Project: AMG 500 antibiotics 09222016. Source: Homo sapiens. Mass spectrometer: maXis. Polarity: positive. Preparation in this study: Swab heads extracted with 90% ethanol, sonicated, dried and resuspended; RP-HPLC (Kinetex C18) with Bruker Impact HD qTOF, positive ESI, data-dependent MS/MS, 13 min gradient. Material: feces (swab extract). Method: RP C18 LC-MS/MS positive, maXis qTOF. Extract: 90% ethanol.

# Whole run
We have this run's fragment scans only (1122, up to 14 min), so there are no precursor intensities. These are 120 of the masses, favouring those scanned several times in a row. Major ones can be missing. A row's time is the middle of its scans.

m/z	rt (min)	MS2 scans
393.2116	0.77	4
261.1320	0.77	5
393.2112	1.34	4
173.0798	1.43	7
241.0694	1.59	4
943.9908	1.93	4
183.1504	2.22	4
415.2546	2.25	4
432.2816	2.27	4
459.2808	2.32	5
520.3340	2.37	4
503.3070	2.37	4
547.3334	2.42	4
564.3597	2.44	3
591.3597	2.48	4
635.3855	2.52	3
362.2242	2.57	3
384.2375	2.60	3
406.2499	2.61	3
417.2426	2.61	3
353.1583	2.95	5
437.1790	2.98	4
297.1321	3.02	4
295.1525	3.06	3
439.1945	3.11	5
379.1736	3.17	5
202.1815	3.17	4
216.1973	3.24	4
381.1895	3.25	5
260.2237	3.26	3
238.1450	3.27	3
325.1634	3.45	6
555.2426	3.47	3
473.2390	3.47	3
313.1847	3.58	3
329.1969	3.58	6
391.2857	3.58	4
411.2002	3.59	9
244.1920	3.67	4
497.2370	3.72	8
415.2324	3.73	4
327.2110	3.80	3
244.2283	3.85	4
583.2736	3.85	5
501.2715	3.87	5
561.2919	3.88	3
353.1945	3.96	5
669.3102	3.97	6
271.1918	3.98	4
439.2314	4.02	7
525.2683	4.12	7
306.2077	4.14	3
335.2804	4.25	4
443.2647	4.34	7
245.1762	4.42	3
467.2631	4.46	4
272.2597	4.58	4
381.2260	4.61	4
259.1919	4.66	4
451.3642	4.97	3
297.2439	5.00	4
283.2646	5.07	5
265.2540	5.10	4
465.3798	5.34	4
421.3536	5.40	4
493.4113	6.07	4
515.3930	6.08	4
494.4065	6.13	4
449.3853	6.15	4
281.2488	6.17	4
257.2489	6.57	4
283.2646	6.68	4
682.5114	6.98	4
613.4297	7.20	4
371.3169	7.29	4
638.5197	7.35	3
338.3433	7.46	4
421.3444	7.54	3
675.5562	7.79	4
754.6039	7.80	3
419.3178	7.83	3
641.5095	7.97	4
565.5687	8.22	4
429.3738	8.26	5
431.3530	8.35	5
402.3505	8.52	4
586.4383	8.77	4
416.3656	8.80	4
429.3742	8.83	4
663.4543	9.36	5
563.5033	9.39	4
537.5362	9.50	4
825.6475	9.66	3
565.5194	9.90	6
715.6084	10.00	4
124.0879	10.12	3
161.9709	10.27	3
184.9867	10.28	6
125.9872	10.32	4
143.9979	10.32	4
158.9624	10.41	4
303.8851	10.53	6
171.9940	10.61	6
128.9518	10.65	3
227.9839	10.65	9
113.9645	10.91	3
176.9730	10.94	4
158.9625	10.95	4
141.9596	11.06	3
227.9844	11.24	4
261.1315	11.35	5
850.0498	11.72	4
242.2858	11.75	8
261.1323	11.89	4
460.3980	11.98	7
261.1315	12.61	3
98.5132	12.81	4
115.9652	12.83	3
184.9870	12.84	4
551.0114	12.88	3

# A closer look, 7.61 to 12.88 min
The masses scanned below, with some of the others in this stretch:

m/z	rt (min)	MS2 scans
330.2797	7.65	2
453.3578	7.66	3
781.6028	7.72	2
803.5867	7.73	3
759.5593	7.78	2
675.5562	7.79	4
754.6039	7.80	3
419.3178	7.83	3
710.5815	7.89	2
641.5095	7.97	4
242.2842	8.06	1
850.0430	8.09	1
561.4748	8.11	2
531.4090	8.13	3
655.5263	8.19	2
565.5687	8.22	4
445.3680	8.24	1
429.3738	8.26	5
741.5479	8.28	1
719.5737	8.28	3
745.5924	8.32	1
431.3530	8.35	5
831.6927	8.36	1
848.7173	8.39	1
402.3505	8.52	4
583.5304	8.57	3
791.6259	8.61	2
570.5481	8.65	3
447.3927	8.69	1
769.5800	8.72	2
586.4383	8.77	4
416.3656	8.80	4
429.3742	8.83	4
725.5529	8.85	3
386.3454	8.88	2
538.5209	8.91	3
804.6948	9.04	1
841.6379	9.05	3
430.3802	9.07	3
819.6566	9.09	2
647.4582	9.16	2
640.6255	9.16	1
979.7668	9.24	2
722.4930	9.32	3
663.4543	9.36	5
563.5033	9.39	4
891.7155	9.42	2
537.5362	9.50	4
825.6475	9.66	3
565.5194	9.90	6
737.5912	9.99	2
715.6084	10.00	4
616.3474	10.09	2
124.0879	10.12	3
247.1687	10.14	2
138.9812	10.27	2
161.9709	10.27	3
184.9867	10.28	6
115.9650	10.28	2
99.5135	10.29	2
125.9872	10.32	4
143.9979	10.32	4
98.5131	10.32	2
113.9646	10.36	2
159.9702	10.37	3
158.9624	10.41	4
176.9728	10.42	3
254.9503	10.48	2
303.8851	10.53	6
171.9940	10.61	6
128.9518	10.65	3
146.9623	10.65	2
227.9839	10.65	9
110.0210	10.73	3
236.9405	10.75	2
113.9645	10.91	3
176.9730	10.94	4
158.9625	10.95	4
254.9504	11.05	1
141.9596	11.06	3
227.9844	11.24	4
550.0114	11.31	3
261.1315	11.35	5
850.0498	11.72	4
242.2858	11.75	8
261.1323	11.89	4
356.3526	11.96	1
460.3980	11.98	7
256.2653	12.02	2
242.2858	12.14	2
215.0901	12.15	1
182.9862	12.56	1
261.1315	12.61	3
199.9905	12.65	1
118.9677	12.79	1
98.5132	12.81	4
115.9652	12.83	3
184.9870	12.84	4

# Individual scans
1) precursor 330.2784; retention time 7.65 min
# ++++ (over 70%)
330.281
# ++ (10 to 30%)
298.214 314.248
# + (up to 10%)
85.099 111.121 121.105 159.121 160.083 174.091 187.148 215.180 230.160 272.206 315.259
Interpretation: Tentative composition C22H36NO+. A better scan would help confirm this.

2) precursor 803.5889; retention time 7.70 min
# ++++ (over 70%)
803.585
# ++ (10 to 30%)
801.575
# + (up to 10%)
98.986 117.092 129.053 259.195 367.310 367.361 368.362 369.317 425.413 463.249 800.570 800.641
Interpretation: No confident formula. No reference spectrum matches.

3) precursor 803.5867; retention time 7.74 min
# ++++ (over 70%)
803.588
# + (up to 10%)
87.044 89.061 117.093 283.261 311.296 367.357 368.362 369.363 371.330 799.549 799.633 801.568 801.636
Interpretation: Small ions: 89.061 C4H9O2+, 87.044 C4H7O2+. Often a marker: 89.061 (polyethylene glycol unit); isomers are possible. No confident formula. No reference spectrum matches.

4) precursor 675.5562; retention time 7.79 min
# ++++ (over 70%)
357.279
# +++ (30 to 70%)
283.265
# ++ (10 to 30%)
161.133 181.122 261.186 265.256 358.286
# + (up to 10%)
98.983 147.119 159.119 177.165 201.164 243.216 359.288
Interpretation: Tentative composition C42H75O6+.
Peaks:
357.279: C24H37O2+
283.265: C18H35O2+
265.256: C18H33O+
261.186: C17H25O2+
201.164: C15H21+
177.165: C13H21+
161.133: C12H17+

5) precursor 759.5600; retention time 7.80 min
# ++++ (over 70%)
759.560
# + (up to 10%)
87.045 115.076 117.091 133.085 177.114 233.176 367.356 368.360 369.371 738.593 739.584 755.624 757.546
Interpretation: Composition C40H80NaO11+; not identified further. This ion alone may not settle the call.

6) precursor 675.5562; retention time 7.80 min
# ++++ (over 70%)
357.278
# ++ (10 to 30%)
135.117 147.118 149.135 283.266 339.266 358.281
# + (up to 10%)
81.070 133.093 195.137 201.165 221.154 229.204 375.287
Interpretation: Tentative composition C42H75O6+. A better scan would help confirm this.

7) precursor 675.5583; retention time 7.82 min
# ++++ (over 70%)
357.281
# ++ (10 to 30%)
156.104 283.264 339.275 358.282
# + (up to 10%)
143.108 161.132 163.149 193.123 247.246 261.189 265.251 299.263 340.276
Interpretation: Tentative composition C42H75O6+. A better scan would help confirm this.
Peaks:
357.281: C24H37O2+
283.264: C18H35O2+
193.123: C12H17O2+
163.149: C12H19+
143.108: C8H15O2+

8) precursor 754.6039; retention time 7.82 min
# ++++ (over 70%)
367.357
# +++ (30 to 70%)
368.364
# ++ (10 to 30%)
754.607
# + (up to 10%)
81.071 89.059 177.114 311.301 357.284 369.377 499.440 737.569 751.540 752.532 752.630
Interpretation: Composition C40H84NO11+; not identified further. A better scan would help confirm this.

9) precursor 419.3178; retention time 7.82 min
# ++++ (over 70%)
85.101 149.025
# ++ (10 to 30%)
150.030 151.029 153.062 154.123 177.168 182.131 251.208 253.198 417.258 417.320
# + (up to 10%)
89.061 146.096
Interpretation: Ion C26H43O4+, likely [M+H]+ of C26H42O4; structure open. Class: Benzene and substituted derivatives. A better scan would help confirm this.
Peaks:
149.025: C8H5O3+
85.101: C6H13+
Structure candidates for C26H42O4 [M+H]+, most likely first:
0.14 Diisononyl phthalate, CC(C)CCCCCCOC(=O)c1ccccc1C(=O)OCCCCCCC(C)C
0.04 bis(2-ethylheptyl) benzene-1,2-dicarboxylate, CCCCCC(CC)COC(=O)c1ccccc1C(=O)OCC(CC)CCCCC
0.03 Octyl decyl phthalate, CCCCCCCCCCOC(=O)c1ccccc1C(=O)OCCCCCCCC
0.03 bis(3,4,4-trimethylhexyl) benzene-1,2-dicarboxylate, CCC(C)(C)C(C)CCOC(=O)c1ccccc1C(=O)OCCC(C)C(C)(C)CC
0.76 other

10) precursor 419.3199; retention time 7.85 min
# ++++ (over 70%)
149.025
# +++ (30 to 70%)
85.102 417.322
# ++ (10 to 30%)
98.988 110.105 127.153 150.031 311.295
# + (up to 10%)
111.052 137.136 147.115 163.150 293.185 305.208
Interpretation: Small ions: 163.150 C12H19+, 85.102 C6H13+. No confident formula. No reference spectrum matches.

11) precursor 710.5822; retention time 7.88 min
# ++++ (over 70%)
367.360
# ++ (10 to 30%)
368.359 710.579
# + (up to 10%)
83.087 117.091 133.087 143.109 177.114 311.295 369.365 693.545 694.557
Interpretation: [M+NH4]+ of C38H76O10; a weak lead is CCCCCCCCCCCCCCCCCCCCCC(=O)OCCOCCOCCOCCOCCOCCOCCOCCO or something close to it. Class: Fatty Acyls.
Peaks:
710.579: C38H80NO10+ (precursor)
367.360: C24H47O2+

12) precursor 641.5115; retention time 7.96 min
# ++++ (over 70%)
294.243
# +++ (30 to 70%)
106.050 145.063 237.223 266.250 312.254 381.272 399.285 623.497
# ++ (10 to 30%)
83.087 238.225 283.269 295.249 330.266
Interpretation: Ion C36H69N2O7+, likely [M+H]+ of C36H68N2O7; structure open. Class: Carboxylic acids and derivatives. A better scan would help confirm this.
Peaks:
330.266: C18H36NO4+
312.254: C18H34NO3+
294.243: C18H32NO2+
266.250: C17H32NO+
237.223: C16H29O+
106.050: C3H8NO3+
Structure candidates for C36H68N2O7 [M+H]+, most likely first:
0.19 NAGlySer 15:0/16:0, CCCCCCCCCCCCCCC(=O)OC(CCCCCCCC)CCCCCCC(=O)NCC(=O)NC(CO)C(=O)O
0.17 CC(C)CCCCCCCCCCCC(=O)OC(CCCCCCCCCCC(C)C)CC(=O)NCC(=O)NC(CO)C(=O)O
0.05 Topostin D (D640), CCCCCCCCCCCCCC(CC(=O)NCC(=O)NC(CO)C(=O)O)OC(=O)CCCCCCCCCCCC(C)C
0.03 CCCCCCCCCCCCCC(=O)OC(CCCCCCCC)CCCCCCCC(=O)NCC(=O)NC(CO)C(=O)O
0.56 other

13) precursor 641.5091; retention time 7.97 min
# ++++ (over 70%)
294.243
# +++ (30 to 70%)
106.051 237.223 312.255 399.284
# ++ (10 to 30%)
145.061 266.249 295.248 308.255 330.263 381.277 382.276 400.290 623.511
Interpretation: Ion C36H69N2O7+, likely [M+H]+ of C36H68N2O7; structure open. Class: Carboxylic acids and derivatives.
Peaks:
382.276: C22H38O5+•
381.277: C21H37N2O4+
312.255: C18H34NO3+
294.243: C18H32NO2+
266.249: C17H32NO+
237.223: C16H29O+
106.051: C3H8NO3+
Structure candidates for C36H68N2O7 [M+H]+, most likely first:
0.14 Topostin D (D640), CCCCCCCCCCCCCC(CC(=O)NCC(=O)NC(CO)C(=O)O)OC(=O)CCCCCCCCCCCC(C)C
0.14 CC(C)CCCCCCCCCCCC(=O)OC(CCCCCCCCCCC(C)C)CC(=O)NCC(=O)NC(CO)C(=O)O
0.04 NAGlySer 15:0/16:0, CCCCCCCCCCCCCCC(=O)OC(CCCCCCCC)CCCCCCC(=O)NCC(=O)NC(CO)C(=O)O
0.68 other

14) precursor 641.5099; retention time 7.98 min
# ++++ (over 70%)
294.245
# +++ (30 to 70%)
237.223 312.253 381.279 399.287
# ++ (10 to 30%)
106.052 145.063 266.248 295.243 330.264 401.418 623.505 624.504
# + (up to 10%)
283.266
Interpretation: Ion C36H69N2O7+, likely [M+H]+ of C36H68N2O7; structure open. Class: Carboxylic acids and derivatives.
Peaks:
623.505: C36H67N2O6+ (loss of H2O)
401.418: C29H53+
399.287: C21H39N2O5+
381.279: C21H37N2O4+
330.264: C18H36NO4+
295.243: C22H31+
294.245: C18H32NO2+
283.266: C18H35O2+
237.223: C16H29O+
145.063: C5H9N2O3+
106.052: C3H8NO3+
Structure candidates for C36H68N2O7 [M+H]+, most likely first:
0.14 Topostin D (D640), CCCCCCCCCCCCCC(CC(=O)NCC(=O)NC(CO)C(=O)O)OC(=O)CCCCCCCCCCCC(C)C
0.14 CC(C)CCCCCCCCCCCC(=O)OC(CCCCCCCCCCC(C)C)CC(=O)NCC(=O)NC(CO)C(=O)O
0.04 NAGlySer 15:0/16:0, CCCCCCCCCCCCCCC(=O)OC(CCCCCCCC)CCCCCCC(=O)NCC(=O)NC(CO)C(=O)O
0.68 other

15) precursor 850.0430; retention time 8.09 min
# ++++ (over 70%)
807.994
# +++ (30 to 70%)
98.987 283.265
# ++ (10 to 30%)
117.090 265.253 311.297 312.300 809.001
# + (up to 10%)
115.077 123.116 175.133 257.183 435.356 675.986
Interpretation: Small ions: 115.077 C6H11O2+. No confident formula. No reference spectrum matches.

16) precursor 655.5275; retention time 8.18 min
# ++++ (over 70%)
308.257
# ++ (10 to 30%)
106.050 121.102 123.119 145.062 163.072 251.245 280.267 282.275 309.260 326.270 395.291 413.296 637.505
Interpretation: Composition C37H71N2O7+; not identified further.

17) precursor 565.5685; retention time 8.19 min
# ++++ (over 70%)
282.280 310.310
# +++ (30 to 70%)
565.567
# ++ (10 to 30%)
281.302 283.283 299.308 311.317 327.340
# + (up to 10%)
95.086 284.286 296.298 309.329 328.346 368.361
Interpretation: [M+H]+ of C36H72N2O2; probably N-[2-(hexadecanoylamino)ethyl]octadecanamide, CCCCCCCCCCCCCCCCCC(=O)NCCNC(=O)CCCCCCCCCCCCCCC or a near isomer. Class: Fatty Acyls. A better scan would help confirm this.
Peaks:
565.567: C36H73N2O2+ (precursor)
327.340: C20H43N2O+
309.329: C20H41N2+
299.308: C18H39N2O+
296.298: C19H38NO+
282.280: C18H36NO+
95.086: C7H11+

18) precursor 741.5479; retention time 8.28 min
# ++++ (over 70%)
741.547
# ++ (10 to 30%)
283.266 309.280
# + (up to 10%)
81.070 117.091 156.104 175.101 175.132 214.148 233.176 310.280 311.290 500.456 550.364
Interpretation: Small ions: 156.104 C8H14NO2+, 81.070 C6H9+. No confident formula. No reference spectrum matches.

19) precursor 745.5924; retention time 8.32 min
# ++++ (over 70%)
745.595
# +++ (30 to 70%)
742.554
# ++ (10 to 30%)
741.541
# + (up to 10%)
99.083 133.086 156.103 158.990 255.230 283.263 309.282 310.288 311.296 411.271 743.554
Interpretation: No confident formula. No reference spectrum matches.

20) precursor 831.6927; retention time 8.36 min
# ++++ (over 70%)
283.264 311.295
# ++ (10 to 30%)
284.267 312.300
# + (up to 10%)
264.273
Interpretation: Tentative composition C48H95O10+. This ion alone may not settle the call.
Peaks:
311.295: C20H39O2+
283.264: C18H35O2+

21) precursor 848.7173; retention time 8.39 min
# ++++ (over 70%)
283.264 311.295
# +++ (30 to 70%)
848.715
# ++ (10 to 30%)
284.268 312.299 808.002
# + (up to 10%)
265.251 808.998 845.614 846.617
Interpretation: [M+NH4]+ of C48H94O10; a weak lead is CCCCCCCCCCCCCCCCCC(=O)OCCOCCOCCOCCOCCOCCOCCOC(=O)CCCCCCCCCCCCCCC or something close to it. Class: Glycerolipids.
Peaks:
848.715: C48H98NO10+ (precursor)
311.295: C20H39O2+
283.264: C18H35O2+
Structure candidates for C48H94O10 [M+NH4]+, most likely first:
0.44 CCCCCCCCCCCCCCCCCC(=O)OCCOCCOCCOCCOCCOCCOCCOC(=O)CCCCCCCCCCCCCCC
0.56 other

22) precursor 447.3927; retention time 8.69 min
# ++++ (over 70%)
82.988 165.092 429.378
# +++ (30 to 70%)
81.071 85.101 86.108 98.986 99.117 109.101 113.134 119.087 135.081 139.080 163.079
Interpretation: Small ions: 119.087 C9H11+, 113.134 C8H17+, 99.117 C7H15+, 85.101 C6H13+, 81.071 C6H9+. No confident formula. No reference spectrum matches.

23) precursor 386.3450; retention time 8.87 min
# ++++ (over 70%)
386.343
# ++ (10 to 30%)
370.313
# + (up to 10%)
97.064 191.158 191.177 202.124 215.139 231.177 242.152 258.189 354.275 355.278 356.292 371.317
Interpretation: No confident formula. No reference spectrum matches.

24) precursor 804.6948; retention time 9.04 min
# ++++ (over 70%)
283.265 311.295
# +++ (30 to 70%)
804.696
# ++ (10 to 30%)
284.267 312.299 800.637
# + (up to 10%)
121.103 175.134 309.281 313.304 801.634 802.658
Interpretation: [M+NH4]+ of C46H90O9; probably CCCCCCCCCCCCCCCCCC(=O)OCCOCCOCCOCCOCCOCCOC(=O)CCCCCCCCCCCCCCC or a near isomer.
Peaks:
804.696: C46H94NO9+ (precursor)
311.295: C20H39O2+
309.281: C20H37O2+
283.265: C18H35O2+

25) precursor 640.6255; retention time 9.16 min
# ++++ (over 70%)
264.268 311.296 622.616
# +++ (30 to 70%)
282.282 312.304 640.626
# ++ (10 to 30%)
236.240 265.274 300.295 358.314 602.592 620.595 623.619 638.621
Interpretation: Ion C40H82NO4+, likely [M+H]+ of C40H81NO4; structure open. Class: Sphingolipids.
Peaks:
622.616: C40H80NO3+ (loss of H2O)
311.296: C20H39O2+
282.282: C18H36NO+
236.240: C16H30N+

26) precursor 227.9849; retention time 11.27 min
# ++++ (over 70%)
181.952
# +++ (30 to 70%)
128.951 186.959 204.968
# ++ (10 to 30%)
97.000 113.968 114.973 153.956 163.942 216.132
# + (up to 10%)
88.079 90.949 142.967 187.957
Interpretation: Reads as inorganic or metal-containing ion.

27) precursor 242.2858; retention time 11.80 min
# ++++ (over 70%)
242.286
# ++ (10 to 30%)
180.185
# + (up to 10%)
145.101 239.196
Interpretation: Tentative composition C16H36N+. A better scan would help confirm this.

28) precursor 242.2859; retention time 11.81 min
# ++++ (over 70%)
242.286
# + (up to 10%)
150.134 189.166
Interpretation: Tentative composition C16H36N+. A better scan would help confirm this.

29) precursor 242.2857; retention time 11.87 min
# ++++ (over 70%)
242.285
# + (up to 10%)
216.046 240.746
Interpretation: Tentative composition C16H36N+. A better scan would help confirm this.

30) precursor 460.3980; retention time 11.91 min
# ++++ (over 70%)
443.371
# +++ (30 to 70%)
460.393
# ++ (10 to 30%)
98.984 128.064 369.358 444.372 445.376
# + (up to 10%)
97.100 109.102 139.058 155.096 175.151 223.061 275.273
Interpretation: Small ions: 109.102 C8H13+. No confident formula. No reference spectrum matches.

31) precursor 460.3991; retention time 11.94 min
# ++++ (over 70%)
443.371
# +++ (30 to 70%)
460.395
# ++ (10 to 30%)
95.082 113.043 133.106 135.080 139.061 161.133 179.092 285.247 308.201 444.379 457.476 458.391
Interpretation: No confident formula. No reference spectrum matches.

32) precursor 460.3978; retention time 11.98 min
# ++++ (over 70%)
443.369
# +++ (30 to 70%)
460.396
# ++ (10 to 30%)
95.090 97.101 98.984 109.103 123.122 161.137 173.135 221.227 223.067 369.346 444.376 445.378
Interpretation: Small ions: 173.135 C13H17+. No confident formula. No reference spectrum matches.

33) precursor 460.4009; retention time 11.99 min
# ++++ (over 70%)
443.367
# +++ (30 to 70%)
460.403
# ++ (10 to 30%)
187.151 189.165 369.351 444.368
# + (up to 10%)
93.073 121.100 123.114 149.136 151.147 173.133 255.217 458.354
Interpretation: Small ions: 173.133 C13H17+. No confident formula. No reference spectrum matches.

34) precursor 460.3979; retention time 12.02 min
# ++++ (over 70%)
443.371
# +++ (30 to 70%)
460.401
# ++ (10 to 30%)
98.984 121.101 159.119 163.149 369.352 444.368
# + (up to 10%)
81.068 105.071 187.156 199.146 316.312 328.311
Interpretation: Small ions: 163.149 C12H19+, 159.119 C12H15+, 121.101 C9H13+, 105.071 C8H9+. No confident formula. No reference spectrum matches.

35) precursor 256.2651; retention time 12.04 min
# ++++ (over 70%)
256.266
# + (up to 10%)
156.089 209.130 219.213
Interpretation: Tentative composition C16H34NO+. A better scan would help confirm this.

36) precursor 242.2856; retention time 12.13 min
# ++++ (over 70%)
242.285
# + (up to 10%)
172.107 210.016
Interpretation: Tentative composition C16H36N+. A better scan would help confirm this.

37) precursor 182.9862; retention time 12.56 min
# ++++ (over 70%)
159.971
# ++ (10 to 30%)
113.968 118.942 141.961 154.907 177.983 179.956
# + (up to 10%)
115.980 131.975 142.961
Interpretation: Reads as inorganic or metal-containing ion.

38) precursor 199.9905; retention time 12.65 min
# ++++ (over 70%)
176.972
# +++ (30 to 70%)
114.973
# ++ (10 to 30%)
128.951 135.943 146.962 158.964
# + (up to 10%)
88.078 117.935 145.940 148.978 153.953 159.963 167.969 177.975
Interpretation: Reads as inorganic or metal-containing ion.

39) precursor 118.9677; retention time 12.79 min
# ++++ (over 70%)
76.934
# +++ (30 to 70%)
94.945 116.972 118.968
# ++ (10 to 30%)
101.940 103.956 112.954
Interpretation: Reads as inorganic or metal-containing ion.

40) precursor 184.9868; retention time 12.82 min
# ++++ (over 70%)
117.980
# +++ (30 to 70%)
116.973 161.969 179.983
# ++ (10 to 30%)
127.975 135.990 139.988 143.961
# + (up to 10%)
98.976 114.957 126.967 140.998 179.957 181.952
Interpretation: Reads as inorganic or metal-containing ion.

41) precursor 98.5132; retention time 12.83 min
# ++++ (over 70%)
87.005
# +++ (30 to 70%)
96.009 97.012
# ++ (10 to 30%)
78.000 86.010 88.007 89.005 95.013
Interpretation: No confident formula. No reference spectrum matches.

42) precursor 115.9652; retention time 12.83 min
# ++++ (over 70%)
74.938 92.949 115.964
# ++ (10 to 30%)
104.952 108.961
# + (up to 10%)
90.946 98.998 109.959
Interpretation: Reads as inorganic or metal-containing ion.

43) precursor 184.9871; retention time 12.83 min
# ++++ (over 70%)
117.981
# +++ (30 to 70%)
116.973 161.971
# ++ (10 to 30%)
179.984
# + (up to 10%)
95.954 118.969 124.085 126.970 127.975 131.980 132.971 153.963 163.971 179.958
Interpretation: Reads as inorganic or metal-containing ion.

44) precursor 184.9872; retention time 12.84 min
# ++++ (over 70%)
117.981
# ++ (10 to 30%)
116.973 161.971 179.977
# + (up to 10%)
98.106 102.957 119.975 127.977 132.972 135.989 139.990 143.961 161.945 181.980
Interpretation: Reads as inorganic or metal-containing ion.

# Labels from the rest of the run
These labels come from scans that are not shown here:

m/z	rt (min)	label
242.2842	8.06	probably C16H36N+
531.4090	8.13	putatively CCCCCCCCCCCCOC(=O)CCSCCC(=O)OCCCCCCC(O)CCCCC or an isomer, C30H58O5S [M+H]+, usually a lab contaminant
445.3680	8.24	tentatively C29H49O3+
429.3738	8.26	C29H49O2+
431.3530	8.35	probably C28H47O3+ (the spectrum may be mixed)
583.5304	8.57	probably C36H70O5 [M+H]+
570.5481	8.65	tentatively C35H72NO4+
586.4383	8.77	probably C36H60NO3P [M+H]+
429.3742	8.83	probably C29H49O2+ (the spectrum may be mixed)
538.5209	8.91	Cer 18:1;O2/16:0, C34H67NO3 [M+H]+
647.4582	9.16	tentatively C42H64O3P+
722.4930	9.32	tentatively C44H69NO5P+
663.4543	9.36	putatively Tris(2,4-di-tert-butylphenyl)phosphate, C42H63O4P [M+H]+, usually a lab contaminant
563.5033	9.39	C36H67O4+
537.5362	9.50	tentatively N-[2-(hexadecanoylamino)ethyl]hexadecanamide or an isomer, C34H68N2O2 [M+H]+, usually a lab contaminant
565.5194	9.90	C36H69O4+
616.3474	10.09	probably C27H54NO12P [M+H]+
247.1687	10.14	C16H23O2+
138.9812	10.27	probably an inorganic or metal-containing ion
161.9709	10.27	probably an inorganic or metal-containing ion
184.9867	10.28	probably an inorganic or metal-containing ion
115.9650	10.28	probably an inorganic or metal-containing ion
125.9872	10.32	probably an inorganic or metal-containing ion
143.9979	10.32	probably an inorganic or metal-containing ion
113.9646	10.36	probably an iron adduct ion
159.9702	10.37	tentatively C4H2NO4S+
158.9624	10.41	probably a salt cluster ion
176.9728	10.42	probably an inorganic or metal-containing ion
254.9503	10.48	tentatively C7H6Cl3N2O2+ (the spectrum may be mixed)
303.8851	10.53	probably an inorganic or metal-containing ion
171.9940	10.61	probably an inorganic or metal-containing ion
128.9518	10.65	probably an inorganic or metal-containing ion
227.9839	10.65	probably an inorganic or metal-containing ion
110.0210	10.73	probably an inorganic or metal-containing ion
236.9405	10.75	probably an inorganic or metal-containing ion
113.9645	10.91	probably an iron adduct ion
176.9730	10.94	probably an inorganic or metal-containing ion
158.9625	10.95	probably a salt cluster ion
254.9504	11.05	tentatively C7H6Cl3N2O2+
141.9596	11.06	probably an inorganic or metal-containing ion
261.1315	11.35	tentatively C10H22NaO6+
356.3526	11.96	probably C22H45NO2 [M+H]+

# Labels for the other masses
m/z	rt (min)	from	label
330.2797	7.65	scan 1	tentatively C22H36NO+
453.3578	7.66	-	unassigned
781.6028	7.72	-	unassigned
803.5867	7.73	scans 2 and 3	unassigned
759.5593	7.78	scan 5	probably C40H80NaO11+
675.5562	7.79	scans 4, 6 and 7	tentatively C42H75O6+
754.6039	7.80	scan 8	probably C40H84NO11+
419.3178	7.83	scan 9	probably C26H42O4 [M+H]+
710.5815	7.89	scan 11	tentatively CCCCCCCCCCCCCCCCCCCCCC(=O)OCCOCCOCCOCCOCCOCCOCCOCCO or an isomer, C38H76O10 [M+NH4]+, usually a lab contaminant
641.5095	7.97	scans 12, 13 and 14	probably C36H68N2O7 [M+H]+
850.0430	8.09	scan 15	unassigned
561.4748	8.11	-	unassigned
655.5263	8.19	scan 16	probably C37H71N2O7+
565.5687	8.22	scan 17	likely N-[2-(hexadecanoylamino)ethyl]octadecanamide or an isomer, C36H72N2O2 [M+H]+, usually a lab contaminant
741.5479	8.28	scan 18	unassigned
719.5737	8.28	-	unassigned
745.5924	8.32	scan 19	unassigned
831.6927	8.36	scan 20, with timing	probably [M+H]+ of the molecule that gives 848.7173 (C48H94O10), usually a lab contaminant
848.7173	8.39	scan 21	tentatively CCCCCCCCCCCCCCCCCC(=O)OCCOCCOCCOCCOCCOCCOCCOC(=O)CCCCCCCCCCCCCCC or an isomer, C48H94O10 [M+NH4]+, usually a lab contaminant
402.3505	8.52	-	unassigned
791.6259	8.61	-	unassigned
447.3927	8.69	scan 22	unassigned
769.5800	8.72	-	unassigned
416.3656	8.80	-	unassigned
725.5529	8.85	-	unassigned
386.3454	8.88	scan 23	unassigned
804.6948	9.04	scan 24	likely CCCCCCCCCCCCCCCCCC(=O)OCCOCCOCCOCCOCCOCCOC(=O)CCCCCCCCCCCCCCC or an isomer, C46H90O9 [M+NH4]+, usually a lab contaminant
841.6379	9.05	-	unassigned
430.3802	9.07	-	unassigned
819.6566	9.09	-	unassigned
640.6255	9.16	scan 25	probably C40H81NO4 [M+H]+
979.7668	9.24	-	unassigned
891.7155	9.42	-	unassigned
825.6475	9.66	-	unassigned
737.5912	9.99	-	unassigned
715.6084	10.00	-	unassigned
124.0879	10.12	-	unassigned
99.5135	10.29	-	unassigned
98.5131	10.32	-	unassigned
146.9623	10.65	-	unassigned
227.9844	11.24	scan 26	probably an inorganic or metal-containing ion
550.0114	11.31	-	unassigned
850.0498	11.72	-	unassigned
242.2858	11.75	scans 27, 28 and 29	tentatively C16H36N+
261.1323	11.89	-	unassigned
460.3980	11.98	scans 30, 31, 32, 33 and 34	unassigned
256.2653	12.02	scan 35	tentatively C16H34NO+
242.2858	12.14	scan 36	tentatively C16H36N+
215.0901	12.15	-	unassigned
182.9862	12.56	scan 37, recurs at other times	probably an inorganic or metal-containing ion (perhaps background, or a peak's tail)
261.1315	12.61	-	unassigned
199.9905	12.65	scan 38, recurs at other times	probably an inorganic or metal-containing ion (perhaps background, or a peak's tail)
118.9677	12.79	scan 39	probably an inorganic or metal-containing ion
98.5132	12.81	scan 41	unassigned
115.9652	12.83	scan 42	probably an inorganic or metal-containing ion
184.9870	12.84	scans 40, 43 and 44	probably an inorganic or metal-containing ion

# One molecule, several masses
- At 8.39 min, 2 masses probably come from one molecule, tentatively CCCCCCCCCCCCCCCCCC(=O)OCCOCCOCCOCCOCCOCCOCCOC(=O)CCCCCCCCCCCCCCC or an isomer (C48H94O10), usually a lab contaminant: 848.7173 [M+NH4]+ and 831.6927 [M+H]+.